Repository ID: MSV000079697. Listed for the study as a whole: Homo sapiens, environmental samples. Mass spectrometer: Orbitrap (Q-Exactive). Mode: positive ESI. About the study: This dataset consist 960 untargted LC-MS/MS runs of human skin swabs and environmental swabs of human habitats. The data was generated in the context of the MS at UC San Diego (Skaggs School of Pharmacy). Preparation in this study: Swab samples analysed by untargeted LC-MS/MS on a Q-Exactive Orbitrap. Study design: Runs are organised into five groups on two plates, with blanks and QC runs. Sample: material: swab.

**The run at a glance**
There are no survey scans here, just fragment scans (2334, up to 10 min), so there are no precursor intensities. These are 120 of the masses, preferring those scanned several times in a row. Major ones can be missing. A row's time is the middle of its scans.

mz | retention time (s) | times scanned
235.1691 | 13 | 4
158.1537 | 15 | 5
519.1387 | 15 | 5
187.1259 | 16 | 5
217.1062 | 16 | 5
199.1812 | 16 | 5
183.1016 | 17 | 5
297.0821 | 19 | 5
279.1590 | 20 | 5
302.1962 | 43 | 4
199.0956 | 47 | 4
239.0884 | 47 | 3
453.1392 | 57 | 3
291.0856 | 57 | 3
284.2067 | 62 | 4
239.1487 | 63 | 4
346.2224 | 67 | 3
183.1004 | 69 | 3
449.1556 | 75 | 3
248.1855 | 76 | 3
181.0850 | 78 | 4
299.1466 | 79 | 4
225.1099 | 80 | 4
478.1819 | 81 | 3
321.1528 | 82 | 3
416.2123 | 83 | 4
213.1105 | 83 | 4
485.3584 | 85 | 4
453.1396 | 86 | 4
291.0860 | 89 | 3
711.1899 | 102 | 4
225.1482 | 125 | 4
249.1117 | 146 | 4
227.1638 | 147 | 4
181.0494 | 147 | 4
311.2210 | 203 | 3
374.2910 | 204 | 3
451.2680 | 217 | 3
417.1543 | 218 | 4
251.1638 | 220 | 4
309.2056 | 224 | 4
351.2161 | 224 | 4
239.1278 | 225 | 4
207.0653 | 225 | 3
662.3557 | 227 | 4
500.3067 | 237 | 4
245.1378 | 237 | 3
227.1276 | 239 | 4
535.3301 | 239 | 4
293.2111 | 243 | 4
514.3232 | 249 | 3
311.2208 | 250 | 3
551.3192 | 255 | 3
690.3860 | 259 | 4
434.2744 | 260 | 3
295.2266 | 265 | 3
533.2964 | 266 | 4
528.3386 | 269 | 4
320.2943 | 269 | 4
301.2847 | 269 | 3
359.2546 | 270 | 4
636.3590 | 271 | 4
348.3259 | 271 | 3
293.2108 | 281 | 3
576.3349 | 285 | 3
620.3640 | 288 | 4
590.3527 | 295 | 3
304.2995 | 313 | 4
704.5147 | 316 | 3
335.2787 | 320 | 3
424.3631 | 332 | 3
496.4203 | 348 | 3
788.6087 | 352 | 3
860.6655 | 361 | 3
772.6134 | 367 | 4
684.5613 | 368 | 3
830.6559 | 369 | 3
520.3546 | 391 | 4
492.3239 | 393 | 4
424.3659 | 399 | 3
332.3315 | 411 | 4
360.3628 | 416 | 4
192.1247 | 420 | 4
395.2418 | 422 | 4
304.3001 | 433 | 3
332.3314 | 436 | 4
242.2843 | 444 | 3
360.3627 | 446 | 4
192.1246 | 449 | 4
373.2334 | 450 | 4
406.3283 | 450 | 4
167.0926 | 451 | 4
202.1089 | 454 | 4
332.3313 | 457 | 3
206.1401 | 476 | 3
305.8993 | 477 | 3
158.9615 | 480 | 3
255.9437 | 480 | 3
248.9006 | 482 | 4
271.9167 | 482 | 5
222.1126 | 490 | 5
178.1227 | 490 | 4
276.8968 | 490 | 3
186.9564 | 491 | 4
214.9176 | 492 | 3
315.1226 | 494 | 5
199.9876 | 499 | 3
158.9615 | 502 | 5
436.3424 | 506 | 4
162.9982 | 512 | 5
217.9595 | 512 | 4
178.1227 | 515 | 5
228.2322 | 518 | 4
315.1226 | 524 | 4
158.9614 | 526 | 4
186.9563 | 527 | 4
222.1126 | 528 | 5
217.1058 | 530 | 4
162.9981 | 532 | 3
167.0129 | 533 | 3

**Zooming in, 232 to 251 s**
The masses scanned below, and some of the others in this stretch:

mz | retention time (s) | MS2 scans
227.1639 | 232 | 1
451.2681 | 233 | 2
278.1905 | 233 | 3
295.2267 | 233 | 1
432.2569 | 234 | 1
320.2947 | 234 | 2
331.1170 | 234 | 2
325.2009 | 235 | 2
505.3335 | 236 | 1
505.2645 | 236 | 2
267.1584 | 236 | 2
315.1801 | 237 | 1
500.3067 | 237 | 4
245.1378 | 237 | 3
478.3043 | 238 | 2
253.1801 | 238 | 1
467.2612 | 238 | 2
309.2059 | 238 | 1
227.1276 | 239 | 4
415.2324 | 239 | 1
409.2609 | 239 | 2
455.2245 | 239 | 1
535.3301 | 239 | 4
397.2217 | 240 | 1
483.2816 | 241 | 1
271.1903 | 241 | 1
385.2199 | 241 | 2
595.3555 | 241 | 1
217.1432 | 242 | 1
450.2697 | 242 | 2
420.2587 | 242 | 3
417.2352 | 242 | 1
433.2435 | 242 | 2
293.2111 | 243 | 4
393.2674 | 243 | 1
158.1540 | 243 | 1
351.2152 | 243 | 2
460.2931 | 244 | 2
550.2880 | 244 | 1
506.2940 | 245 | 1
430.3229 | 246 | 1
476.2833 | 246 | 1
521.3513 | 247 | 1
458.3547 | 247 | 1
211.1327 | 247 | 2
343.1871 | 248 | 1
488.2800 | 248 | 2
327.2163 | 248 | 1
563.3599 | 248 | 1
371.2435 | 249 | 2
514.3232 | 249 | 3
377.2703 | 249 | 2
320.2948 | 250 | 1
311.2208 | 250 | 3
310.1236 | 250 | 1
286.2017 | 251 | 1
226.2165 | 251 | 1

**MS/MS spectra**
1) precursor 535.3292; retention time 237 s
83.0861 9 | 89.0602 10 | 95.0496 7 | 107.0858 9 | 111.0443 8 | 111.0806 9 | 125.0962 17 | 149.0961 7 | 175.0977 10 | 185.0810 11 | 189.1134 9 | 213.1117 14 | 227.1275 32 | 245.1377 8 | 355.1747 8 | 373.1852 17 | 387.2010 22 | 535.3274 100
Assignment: Fragments with one fitting formula: 149.0961 C10H13O+, 125.0962 C8H13O+, 111.0806 C7H11O+, 111.0443 C6H7O2+, 107.0858 C8H11+, 95.0496 C6H7O+, 89.0602 C4H9O2+, 83.0861 C6H11+. Often a marker: 89.0602 (polyethylene glycol unit); isomers are possible. Formula: undetermined. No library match.

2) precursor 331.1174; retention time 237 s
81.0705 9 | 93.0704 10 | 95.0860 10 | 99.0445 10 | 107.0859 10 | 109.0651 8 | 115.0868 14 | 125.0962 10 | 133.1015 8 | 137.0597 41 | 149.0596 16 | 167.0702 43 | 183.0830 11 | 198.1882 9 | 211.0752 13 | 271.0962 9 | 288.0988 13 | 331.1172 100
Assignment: C18H19O6+; most likely C18H18O6 as [M+H]+. No structure assigned.
Annotated peaks:
- 81.0705 C6H9+
- 93.0704 C7H9+
- 95.0860 C7H11+
- 99.0445 C5H7O2+
- 107.0859 C8H11+
- 109.0651 C7H9O+
- 125.0962 C8H13O+
- 137.0597 C8H9O2+
- 149.0596 C9H9O2+
- 167.0702 C9H11O3+
- 211.0752 C14H11O2+
- 271.0962 C16H15O4+
- 288.0988 C16H16O5+•
- 331.1172 C18H19O6+ precursor

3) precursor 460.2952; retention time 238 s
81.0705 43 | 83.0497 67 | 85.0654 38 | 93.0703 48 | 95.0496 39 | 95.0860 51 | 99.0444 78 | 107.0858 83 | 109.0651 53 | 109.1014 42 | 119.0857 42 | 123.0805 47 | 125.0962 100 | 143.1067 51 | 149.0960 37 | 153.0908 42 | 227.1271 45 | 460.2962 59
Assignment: Fragments with one fitting formula: 125.0962 C8H13O+, 123.0805 C8H11O+, 119.0857 C9H11+, 109.1014 C8H13+, 109.0651 C7H9O+, 107.0858 C8H11+, 99.0444 C5H7O2+, 95.0860 C7H11+, 95.0496 C6H7O+, 93.0703 C7H9+, 85.0654 C5H9O+, 83.0497 C5H7O+, 81.0705 C6H9+. Formula: undetermined. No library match.

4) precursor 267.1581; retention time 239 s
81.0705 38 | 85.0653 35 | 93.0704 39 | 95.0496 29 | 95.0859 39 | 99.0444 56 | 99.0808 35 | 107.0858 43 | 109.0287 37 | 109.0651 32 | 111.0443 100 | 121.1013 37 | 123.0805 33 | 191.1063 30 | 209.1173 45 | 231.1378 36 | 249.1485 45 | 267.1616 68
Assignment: Losses from the precursor: H2O to 249.1485, 2 H2O to 231.1378, C6H10O4 to 121.1013. Formula candidates: C15H23O4+, score 0.88. Under C15H23O4+: peaks explained: 249.1485 C15H21O3+, 231.1378 C15H19O2+, 209.1173 C12H17O3+, 191.1063 C12H15O2+, 123.0805 C8H11O+, 121.1013 C9H13+, 111.0443 C6H7O2+, 109.0651 C7H9O+, 109.0287 C6H5O2+, 107.0858 C8H11+, 99.0808 C6H11O+, 99.0444 C5H7O2+, 95.0859 C7H11+, 95.0496 C6H7O+, 93.0704 C7H9+, 85.0653 C5H9O+, 81.0705 C6H9+. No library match. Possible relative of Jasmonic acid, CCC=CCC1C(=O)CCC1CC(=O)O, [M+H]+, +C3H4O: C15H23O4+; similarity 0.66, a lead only.

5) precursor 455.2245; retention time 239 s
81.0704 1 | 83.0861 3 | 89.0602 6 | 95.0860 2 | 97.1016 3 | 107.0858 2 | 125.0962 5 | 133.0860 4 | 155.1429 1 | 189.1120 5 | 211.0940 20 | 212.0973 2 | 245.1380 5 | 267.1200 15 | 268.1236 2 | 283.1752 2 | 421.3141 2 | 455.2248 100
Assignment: Tentative composition C21H36NaO9+.
Annotated peaks:
- 81.0704 C6H9+
- 83.0861 C6H11+
- 89.0602 C4H9O2+
- 95.0860 C7H11+
- 97.1016 C7H13+
- 107.0858 C8H11+
- 125.0962 C8H13O+
- 155.1429 C10H19O+
- 189.1120 C9H17O4+
- 211.0940 C9H16NaO4+
- 245.1380 C12H21O5+
- 267.1200 C12H20NaO5+
- 283.1752 C12H27O7+
- 455.2248 C21H36NaO9+ precursor

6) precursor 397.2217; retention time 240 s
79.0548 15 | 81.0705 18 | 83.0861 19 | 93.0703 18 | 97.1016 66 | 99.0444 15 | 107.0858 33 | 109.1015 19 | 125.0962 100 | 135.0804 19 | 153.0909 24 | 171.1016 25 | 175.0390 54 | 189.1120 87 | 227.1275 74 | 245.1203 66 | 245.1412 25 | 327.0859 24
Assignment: Formula candidates: C21H33O7+, score 0.66. The first would be C21H32O7 as [M+H]+. Under C21H33O7+: assigned product ions: 227.1275 C12H19O4+, 189.1120 C9H17O4+, 175.0390 C10H7O3+, 171.1016 C9H15O3+, 153.0909 C9H13O2+, 135.0804 C9H11O+, 125.0962 C8H13O+, 109.1015 C8H13+, 107.0858 C8H11+, 99.0444 C5H7O2+, 97.1016 C7H13+, 93.0703 C7H9+, 83.0861 C6H11+, 81.0705 C6H9+, 79.0548 C6H7+. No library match.

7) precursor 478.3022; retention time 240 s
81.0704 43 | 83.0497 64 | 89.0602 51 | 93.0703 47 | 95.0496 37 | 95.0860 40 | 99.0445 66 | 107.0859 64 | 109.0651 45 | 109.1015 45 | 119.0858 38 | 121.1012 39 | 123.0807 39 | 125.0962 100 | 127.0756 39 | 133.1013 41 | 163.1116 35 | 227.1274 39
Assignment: Tentative composition C23H44NO9+.
Annotated peaks:
- 81.0704 C6H9+
- 83.0497 C5H7O+
- 89.0602 C4H9O2+
- 93.0703 C7H9+
- 95.0496 C6H7O+
- 95.0860 C7H11+
- 99.0445 C5H7O2+
- 107.0859 C8H11+
- 109.0651 C7H9O+
- 109.1015 C8H13+
- 119.0858 C9H11+
- 121.1012 C9H13+
- 123.0807 C8H11O+
- 125.0962 C8H13O+
- 127.0756 C7H11O2+
- 163.1116 C11H15O+
- 227.1274 C12H19O4+

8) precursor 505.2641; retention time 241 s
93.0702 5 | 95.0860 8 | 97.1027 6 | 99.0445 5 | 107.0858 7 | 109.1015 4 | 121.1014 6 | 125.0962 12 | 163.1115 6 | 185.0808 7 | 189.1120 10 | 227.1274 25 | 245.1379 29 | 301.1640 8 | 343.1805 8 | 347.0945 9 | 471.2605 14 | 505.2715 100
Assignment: Formula candidates: C24H41O11+, score 0.77. The first would be C24H40O11 as [M+H]+. Under C24H41O11+: fragments: 301.1640 C15H25O6+, 245.1379 C12H21O5+, 227.1274 C12H19O4+, 189.1120 C9H17O4+, 185.0808 C9H13O4+, 163.1115 C11H15O+, 125.0962 C8H13O+, 121.1014 C9H13+, 109.1015 C8H13+, 107.0858 C8H11+, 99.0445 C5H7O2+, 95.0860 C7H11+, 93.0702 C7H9+. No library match.

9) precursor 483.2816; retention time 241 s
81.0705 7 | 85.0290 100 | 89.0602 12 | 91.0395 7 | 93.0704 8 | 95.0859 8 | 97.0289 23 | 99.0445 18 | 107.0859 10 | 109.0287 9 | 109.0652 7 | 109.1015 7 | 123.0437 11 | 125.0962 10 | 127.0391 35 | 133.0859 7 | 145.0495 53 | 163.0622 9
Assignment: Fragments with one fitting formula: 127.0391 C6H7O3+, 125.0962 C8H13O+, 109.1015 C8H13+, 109.0652 C7H9O+, 109.0287 C6H5O2+, 107.0859 C8H11+, 99.0445 C5H7O2+, 97.0289 C5H5O2+, 95.0859 C7H11+, 93.0704 C7H9+, 91.0395 C3H7O3+, 89.0602 C4H9O2+, 85.0290 C4H5O2+, 81.0705 C6H9+. Formula candidates: C23H39N4O7+, score 0.08. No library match.

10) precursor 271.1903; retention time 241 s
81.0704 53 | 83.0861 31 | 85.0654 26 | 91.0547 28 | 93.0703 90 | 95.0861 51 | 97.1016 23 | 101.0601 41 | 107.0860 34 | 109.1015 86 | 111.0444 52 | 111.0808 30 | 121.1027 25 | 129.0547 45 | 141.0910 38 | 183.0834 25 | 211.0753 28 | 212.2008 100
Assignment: C15H27O4+; most likely C15H26O4 as [M+H]+. No structure assigned.
Annotated peaks:
- 81.0704 C6H9+
- 83.0861 C6H11+
- 85.0654 C5H9O+
- 91.0547 C7H7+
- 93.0703 C7H9+
- 95.0861 C7H11+
- 97.1016 C7H13+
- 101.0601 C5H9O2+
- 107.0860 C8H11+
- 109.1015 C8H13+
- 111.0444 C6H7O2+
- 111.0808 C7H11O+
- 129.0547 C6H9O3+
- 141.0910 C8H13O2+

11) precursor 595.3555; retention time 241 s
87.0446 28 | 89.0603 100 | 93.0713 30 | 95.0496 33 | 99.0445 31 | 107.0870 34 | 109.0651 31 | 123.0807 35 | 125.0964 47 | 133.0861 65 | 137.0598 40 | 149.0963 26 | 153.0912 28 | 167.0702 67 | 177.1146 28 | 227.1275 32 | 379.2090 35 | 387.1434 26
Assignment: Fragments with one fitting formula: 149.0963 C10H13O+, 125.0964 C8H13O+, 123.0807 C8H11O+, 109.0651 C7H9O+, 99.0445 C5H7O2+, 95.0496 C6H7O+, 89.0603 C4H9O2+, 87.0446 C4H7O2+. Often a marker: 89.0603 (polyethylene glycol unit); isomers are possible. Formula: undetermined. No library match.

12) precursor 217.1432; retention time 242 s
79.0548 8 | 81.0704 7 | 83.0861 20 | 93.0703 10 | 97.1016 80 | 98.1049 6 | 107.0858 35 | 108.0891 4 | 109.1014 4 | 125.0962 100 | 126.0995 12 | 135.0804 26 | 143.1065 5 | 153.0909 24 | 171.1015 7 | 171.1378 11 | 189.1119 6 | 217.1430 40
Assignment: Tentatively azelaic acid monoethyl ester, CCOC(=O)CCCCCCCC(=O)O (C11H20O4, [M+H]+).
Possible structures for C11H20O4 [M+H]+ (probability):
- azelaic acid monoethyl ester, CCOC(=O)CCCCCCCC(=O)O: 55%
- Undecanedioic acid, O=C(O)CCCCCCCCCC(=O)O: 3%
- something else: 42%
Annotated peaks:
- 79.0548 C6H7+
- 81.0704 C6H9+
- 83.0861 C6H11+
- 93.0703 C7H9+
- 97.1016 C7H13+
- 107.0858 C8H11+
- 125.0962 C8H13O+
- 135.0804 C9H11O+
- 143.1065 C8H15O2+
- 153.0909 C9H13O2+
- 171.1015 C9H15O3+
- 171.1378 C10H19O2+
- 189.1119 C9H17O4+
- 217.1430 C11H21O4+ precursor

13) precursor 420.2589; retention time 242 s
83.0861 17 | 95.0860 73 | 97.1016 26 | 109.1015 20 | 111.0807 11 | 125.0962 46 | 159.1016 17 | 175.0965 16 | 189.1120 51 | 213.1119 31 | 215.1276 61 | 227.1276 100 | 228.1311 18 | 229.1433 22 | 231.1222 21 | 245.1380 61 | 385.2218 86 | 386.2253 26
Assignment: Tentative composition C20H38NO8+.
Annotated peaks:
- 83.0861 C6H11+
- 95.0860 C7H11+
- 97.1016 C7H13+
- 109.1015 C8H13+
- 111.0807 C7H11O+
- 125.0962 C8H13O+
- 159.1016 C8H15O3+
- 175.0965 C8H15O4+
- 189.1120 C9H17O4+
- 213.1119 C11H17O4+
- 215.1276 C11H19O4+
- 227.1276 C12H19O4+
- 229.1433 C12H21O4+
- 231.1222 C11H19O5+
- 245.1380 C12H21O5+
- 385.2218 C20H33O7+

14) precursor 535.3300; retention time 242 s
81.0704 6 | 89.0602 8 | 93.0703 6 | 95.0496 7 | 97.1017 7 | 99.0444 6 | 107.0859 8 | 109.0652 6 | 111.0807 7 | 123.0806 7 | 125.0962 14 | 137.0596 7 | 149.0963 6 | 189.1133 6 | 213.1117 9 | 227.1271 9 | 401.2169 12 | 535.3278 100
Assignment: Fragments with one fitting formula: 149.0963 C10H13O+, 125.0962 C8H13O+, 123.0806 C8H11O+, 111.0807 C7H11O+, 109.0652 C7H9O+, 107.0859 C8H11+, 99.0444 C5H7O2+, 97.1017 C7H13+, 95.0496 C6H7O+, 93.0703 C7H9+, 89.0602 C4H9O2+, 81.0704 C6H9+. Often a marker: 89.0602 (polyethylene glycol unit); isomers are possible. Formula: undetermined. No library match.

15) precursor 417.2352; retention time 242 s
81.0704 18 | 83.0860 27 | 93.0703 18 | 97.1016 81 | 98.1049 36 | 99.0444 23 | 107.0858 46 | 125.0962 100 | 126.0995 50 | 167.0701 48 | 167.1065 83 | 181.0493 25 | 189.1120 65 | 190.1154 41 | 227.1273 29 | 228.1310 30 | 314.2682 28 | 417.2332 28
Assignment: Fragments with one fitting formula: 125.0962 C8H13O+, 107.0858 C8H11+, 99.0444 C5H7O2+, 97.1016 C7H13+, 93.0703 C7H9+, 83.0860 C6H11+, 81.0704 C6H9+. Formula: undetermined. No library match.

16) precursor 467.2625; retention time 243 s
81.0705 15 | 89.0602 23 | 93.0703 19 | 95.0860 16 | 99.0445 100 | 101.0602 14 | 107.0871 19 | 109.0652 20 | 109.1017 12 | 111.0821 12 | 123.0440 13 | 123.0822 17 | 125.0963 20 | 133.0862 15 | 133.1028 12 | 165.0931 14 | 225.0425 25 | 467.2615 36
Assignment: Fragments with one fitting formula: 125.0963 C8H13O+, 109.1017 C8H13+, 109.0652 C7H9O+, 101.0602 C5H9O2+, 99.0445 C5H7O2+, 95.0860 C7H11+, 93.0703 C7H9+, 89.0602 C4H9O2+, 81.0705 C6H9+. Often a marker: 89.0602 (polyethylene glycol unit); isomers are possible. Formula: undetermined. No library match.

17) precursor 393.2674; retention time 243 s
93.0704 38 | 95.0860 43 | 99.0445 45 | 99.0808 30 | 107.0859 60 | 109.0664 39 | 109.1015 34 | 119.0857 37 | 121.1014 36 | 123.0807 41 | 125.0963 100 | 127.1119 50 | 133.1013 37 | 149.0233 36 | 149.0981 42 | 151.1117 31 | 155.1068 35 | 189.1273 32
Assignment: Fragments with one fitting formula: 155.1068 C9H15O2+, 127.1119 C8H15O+, 125.0963 C8H13O+, 123.0807 C8H11O+, 121.1014 C9H13+, 119.0857 C9H11+, 109.1015 C8H13+, 107.0859 C8H11+, 99.0808 C6H11O+, 99.0445 C5H7O2+, 95.0860 C7H11+, 93.0704 C7H9+. Formula candidates: C20H41O5S+, score 0.13. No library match.

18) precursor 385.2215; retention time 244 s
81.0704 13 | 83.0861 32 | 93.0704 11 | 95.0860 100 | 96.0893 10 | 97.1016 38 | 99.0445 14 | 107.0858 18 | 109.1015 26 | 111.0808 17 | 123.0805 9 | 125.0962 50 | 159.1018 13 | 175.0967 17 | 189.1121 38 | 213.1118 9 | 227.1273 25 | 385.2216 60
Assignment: Tentative composition C20H33O7+. Another ion of the same compound would help confirm this.
Annotated peaks:
- 81.0704 C6H9+
- 83.0861 C6H11+
- 93.0704 C7H9+
- 95.0860 C7H11+
- 97.1016 C7H13+
- 99.0445 C5H7O2+
- 107.0858 C8H11+
- 109.1015 C8H13+
- 111.0808 C7H11O+
- 123.0805 C8H11O+
- 125.0962 C8H13O+
- 159.1018 C8H15O3+
- 175.0967 C8H15O4+
- 189.1121 C9H17O4+
- 213.1118 C11H17O4+
- 227.1273 C12H19O4+
- 385.2216 C20H33O7+ precursor

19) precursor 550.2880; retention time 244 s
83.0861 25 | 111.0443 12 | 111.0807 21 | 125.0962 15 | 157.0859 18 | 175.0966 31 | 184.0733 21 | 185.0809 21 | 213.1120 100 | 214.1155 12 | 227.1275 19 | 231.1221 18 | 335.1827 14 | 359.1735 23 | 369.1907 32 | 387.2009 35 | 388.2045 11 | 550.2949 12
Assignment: Fragments with one fitting formula: 125.0962 C8H13O+, 111.0807 C7H11O+, 111.0443 C6H7O2+, 83.0861 C6H11+. Formula: undetermined. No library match.

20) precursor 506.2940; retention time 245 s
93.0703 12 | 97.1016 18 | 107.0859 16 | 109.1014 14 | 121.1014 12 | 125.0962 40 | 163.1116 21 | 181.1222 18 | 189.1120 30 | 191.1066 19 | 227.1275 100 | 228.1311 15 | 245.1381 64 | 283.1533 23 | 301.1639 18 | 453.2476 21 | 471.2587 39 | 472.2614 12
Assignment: Tentative composition C24H44NO10+.
Annotated peaks:
- 93.0703 C7H9+
- 97.1016 C7H13+
- 107.0859 C8H11+
- 109.1014 C8H13+
- 121.1014 C9H13+
- 125.0962 C8H13O+
- 163.1116 C11H15O+
- 181.1222 C11H17O2+
- 189.1120 C9H17O4+
- 191.1066 C12H15O2+
- 227.1275 C12H19O4+
- 245.1381 C12H21O5+
- 283.1533 C15H23O5+
- 301.1639 C15H25O6+
- 453.2476 C24H37O8+
- 471.2587 C24H39O9+

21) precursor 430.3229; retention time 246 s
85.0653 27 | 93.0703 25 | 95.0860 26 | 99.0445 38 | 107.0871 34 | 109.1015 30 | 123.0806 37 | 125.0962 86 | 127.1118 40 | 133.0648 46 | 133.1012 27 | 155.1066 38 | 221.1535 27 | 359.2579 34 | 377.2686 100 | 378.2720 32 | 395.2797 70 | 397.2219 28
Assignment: Fragments with one fitting formula: 127.1118 C8H15O+, 125.0962 C8H13O+, 123.0806 C8H11O+, 109.1015 C8H13+, 99.0445 C5H7O2+, 95.0860 C7H11+, 93.0703 C7H9+, 85.0653 C5H9O+. Formula: undetermined. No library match.

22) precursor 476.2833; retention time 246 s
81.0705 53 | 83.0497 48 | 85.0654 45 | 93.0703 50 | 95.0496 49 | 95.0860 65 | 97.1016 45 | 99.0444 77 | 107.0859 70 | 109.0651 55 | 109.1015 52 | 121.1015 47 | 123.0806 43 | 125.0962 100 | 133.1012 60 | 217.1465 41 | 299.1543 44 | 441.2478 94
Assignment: Tentative composition C23H42NO9+.
Annotated peaks:
- 81.0705 C6H9+
- 83.0497 C5H7O+
- 85.0654 C5H9O+
- 93.0703 C7H9+
- 95.0496 C6H7O+
- 95.0860 C7H11+
- 97.1016 C7H13+
- 99.0444 C5H7O2+
- 107.0859 C8H11+
- 109.0651 C7H9O+
- 109.1015 C8H13+
- 121.1015 C9H13+
- 123.0806 C8H11O+
- 125.0962 C8H13O+
- 217.1465 C14H19NO+•
- 441.2478 C23H37O8+

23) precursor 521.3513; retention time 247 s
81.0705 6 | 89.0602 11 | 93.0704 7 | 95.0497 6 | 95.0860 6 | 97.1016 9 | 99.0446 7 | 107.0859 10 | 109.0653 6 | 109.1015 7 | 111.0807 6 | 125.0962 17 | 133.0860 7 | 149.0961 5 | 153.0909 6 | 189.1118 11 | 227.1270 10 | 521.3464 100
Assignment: Fragments with one fitting formula: 125.0962 C8H13O+, 111.0807 C7H11O+, 109.1015 C8H13+, 109.0653 C7H9O+, 107.0859 C8H11+, 99.0446 C5H7O2+, 97.1016 C7H13+, 95.0860 C7H11+, 95.0497 C6H7O+, 93.0704 C7H9+, 89.0602 C4H9O2+, 81.0705 C6H9+. Often a marker: 89.0602 (polyethylene glycol unit); isomers are possible. Formula candidates: C27H53O7S+, score 0.25. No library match.

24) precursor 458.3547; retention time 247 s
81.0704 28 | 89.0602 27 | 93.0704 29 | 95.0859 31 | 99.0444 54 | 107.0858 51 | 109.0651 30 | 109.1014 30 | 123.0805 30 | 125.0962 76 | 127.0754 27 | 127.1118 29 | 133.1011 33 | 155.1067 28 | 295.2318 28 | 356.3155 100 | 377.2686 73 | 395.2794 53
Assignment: Fragments with one fitting formula: 155.1067 C9H15O2+, 127.1118 C8H15O+, 127.0754 C7H11O2+, 125.0962 C8H13O+, 123.0805 C8H11O+, 109.1014 C8H13+, 109.0651 C7H9O+, 107.0858 C8H11+, 99.0444 C5H7O2+, 95.0859 C7H11+, 93.0704 C7H9+, 89.0602 C4H9O2+, 81.0704 C6H9+. Often a marker: 89.0602 (polyethylene glycol unit); isomers are possible. Formula: undetermined. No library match.

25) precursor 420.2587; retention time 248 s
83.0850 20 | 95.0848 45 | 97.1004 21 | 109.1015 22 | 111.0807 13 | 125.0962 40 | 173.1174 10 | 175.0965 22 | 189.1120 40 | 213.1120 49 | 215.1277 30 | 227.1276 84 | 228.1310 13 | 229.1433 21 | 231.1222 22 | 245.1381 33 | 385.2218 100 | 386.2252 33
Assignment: Tentative composition C20H38NO8+.
Annotated peaks:
- 83.0850 C6H11+
- 95.0848 C7H11+
- 97.1004 C7H13+
- 109.1015 C8H13+
- 111.0807 C7H11O+
- 125.0962 C8H13O+
- 173.1174 C9H17O3+
- 175.0965 C8H15O4+
- 189.1120 C9H17O4+
- 213.1120 C11H17O4+
- 215.1277 C11H19O4+
- 227.1276 C12H19O4+
- 229.1433 C12H21O4+
- 231.1222 C11H19O5+
- 245.1381 C12H21O5+
- 385.2218 C20H33O7+

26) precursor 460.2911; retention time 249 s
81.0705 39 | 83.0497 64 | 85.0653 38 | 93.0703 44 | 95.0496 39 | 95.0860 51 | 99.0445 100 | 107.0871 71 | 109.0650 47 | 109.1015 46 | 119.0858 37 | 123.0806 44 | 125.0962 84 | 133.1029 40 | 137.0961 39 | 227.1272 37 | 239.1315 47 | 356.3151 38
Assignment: Tentative composition C23H42NO8+.
Annotated peaks:
- 81.0705 C6H9+
- 83.0497 C5H7O+
- 85.0653 C5H9O+
- 93.0703 C7H9+
- 95.0496 C6H7O+
- 95.0860 C7H11+
- 99.0445 C5H7O2+
- 109.0650 C7H9O+
- 109.1015 C8H13+
- 119.0858 C9H11+
- 123.0806 C8H11O+
- 125.0962 C8H13O+
- 137.0961 C9H13O+
- 227.1272 C12H19O4+
- 239.1315 C16H17NO+•

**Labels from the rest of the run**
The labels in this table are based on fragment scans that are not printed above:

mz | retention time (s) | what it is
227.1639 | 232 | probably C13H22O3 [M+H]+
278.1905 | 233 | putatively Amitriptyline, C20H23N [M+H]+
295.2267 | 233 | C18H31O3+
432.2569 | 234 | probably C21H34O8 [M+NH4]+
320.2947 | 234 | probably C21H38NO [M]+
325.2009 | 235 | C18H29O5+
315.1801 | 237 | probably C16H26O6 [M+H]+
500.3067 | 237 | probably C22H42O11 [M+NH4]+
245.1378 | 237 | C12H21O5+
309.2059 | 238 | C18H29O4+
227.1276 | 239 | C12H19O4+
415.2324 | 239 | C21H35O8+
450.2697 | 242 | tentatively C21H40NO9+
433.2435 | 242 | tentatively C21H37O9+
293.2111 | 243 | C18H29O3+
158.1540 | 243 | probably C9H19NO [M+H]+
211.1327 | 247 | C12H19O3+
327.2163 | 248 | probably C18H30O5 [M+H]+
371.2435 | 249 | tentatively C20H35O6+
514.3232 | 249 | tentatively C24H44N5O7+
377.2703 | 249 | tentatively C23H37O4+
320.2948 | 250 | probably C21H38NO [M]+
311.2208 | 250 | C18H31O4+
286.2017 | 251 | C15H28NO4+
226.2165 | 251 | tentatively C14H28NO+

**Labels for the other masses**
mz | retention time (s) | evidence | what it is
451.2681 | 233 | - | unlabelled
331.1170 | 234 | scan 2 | probably C18H18O6 [M+H]+
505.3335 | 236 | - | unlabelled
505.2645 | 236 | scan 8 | unlabelled
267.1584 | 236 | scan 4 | unlabelled
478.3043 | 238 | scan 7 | tentatively C23H44NO9+
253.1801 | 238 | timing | probably [M+H-H2O]+ of the molecule that gives 271.1903 (C15H26O4)
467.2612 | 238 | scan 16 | unlabelled
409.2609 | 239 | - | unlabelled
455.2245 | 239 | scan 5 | tentatively C21H36NaO9+
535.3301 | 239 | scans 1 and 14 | unlabelled
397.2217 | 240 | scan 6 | unlabelled
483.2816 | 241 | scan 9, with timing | probably [M+H]+ of the molecule that gives 500.3067 (C22H42O11)
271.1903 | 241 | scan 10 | probably C15H26O4 [M+H]+
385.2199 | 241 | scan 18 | tentatively C20H33O7+
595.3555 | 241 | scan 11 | unlabelled
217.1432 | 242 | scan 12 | tentatively azelaic acid monoethyl ester, C11H20O4 [M+H]+
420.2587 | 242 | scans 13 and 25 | tentatively C20H38NO8+
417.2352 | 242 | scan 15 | unlabelled
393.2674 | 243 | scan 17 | unlabelled
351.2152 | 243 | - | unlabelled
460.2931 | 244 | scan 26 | tentatively C23H42NO8+
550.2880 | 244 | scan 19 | unlabelled
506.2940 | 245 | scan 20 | tentatively C24H44NO10+
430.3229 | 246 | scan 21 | unlabelled
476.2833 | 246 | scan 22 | tentatively C23H42NO9+
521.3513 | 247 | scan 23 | unlabelled
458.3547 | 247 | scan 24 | unlabelled
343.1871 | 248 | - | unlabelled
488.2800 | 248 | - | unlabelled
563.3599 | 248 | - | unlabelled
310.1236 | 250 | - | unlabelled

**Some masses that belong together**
- At 237 s, 2 masses probably come from one molecule, C22H42O11: 500.3067 [M+NH4]+ and 483.2816 [M+H]+.
- At 241 s, 2 masses probably come from one molecule, C15H26O4: 271.1903 [M+H]+ and 253.1801 [M+H-H2O]+.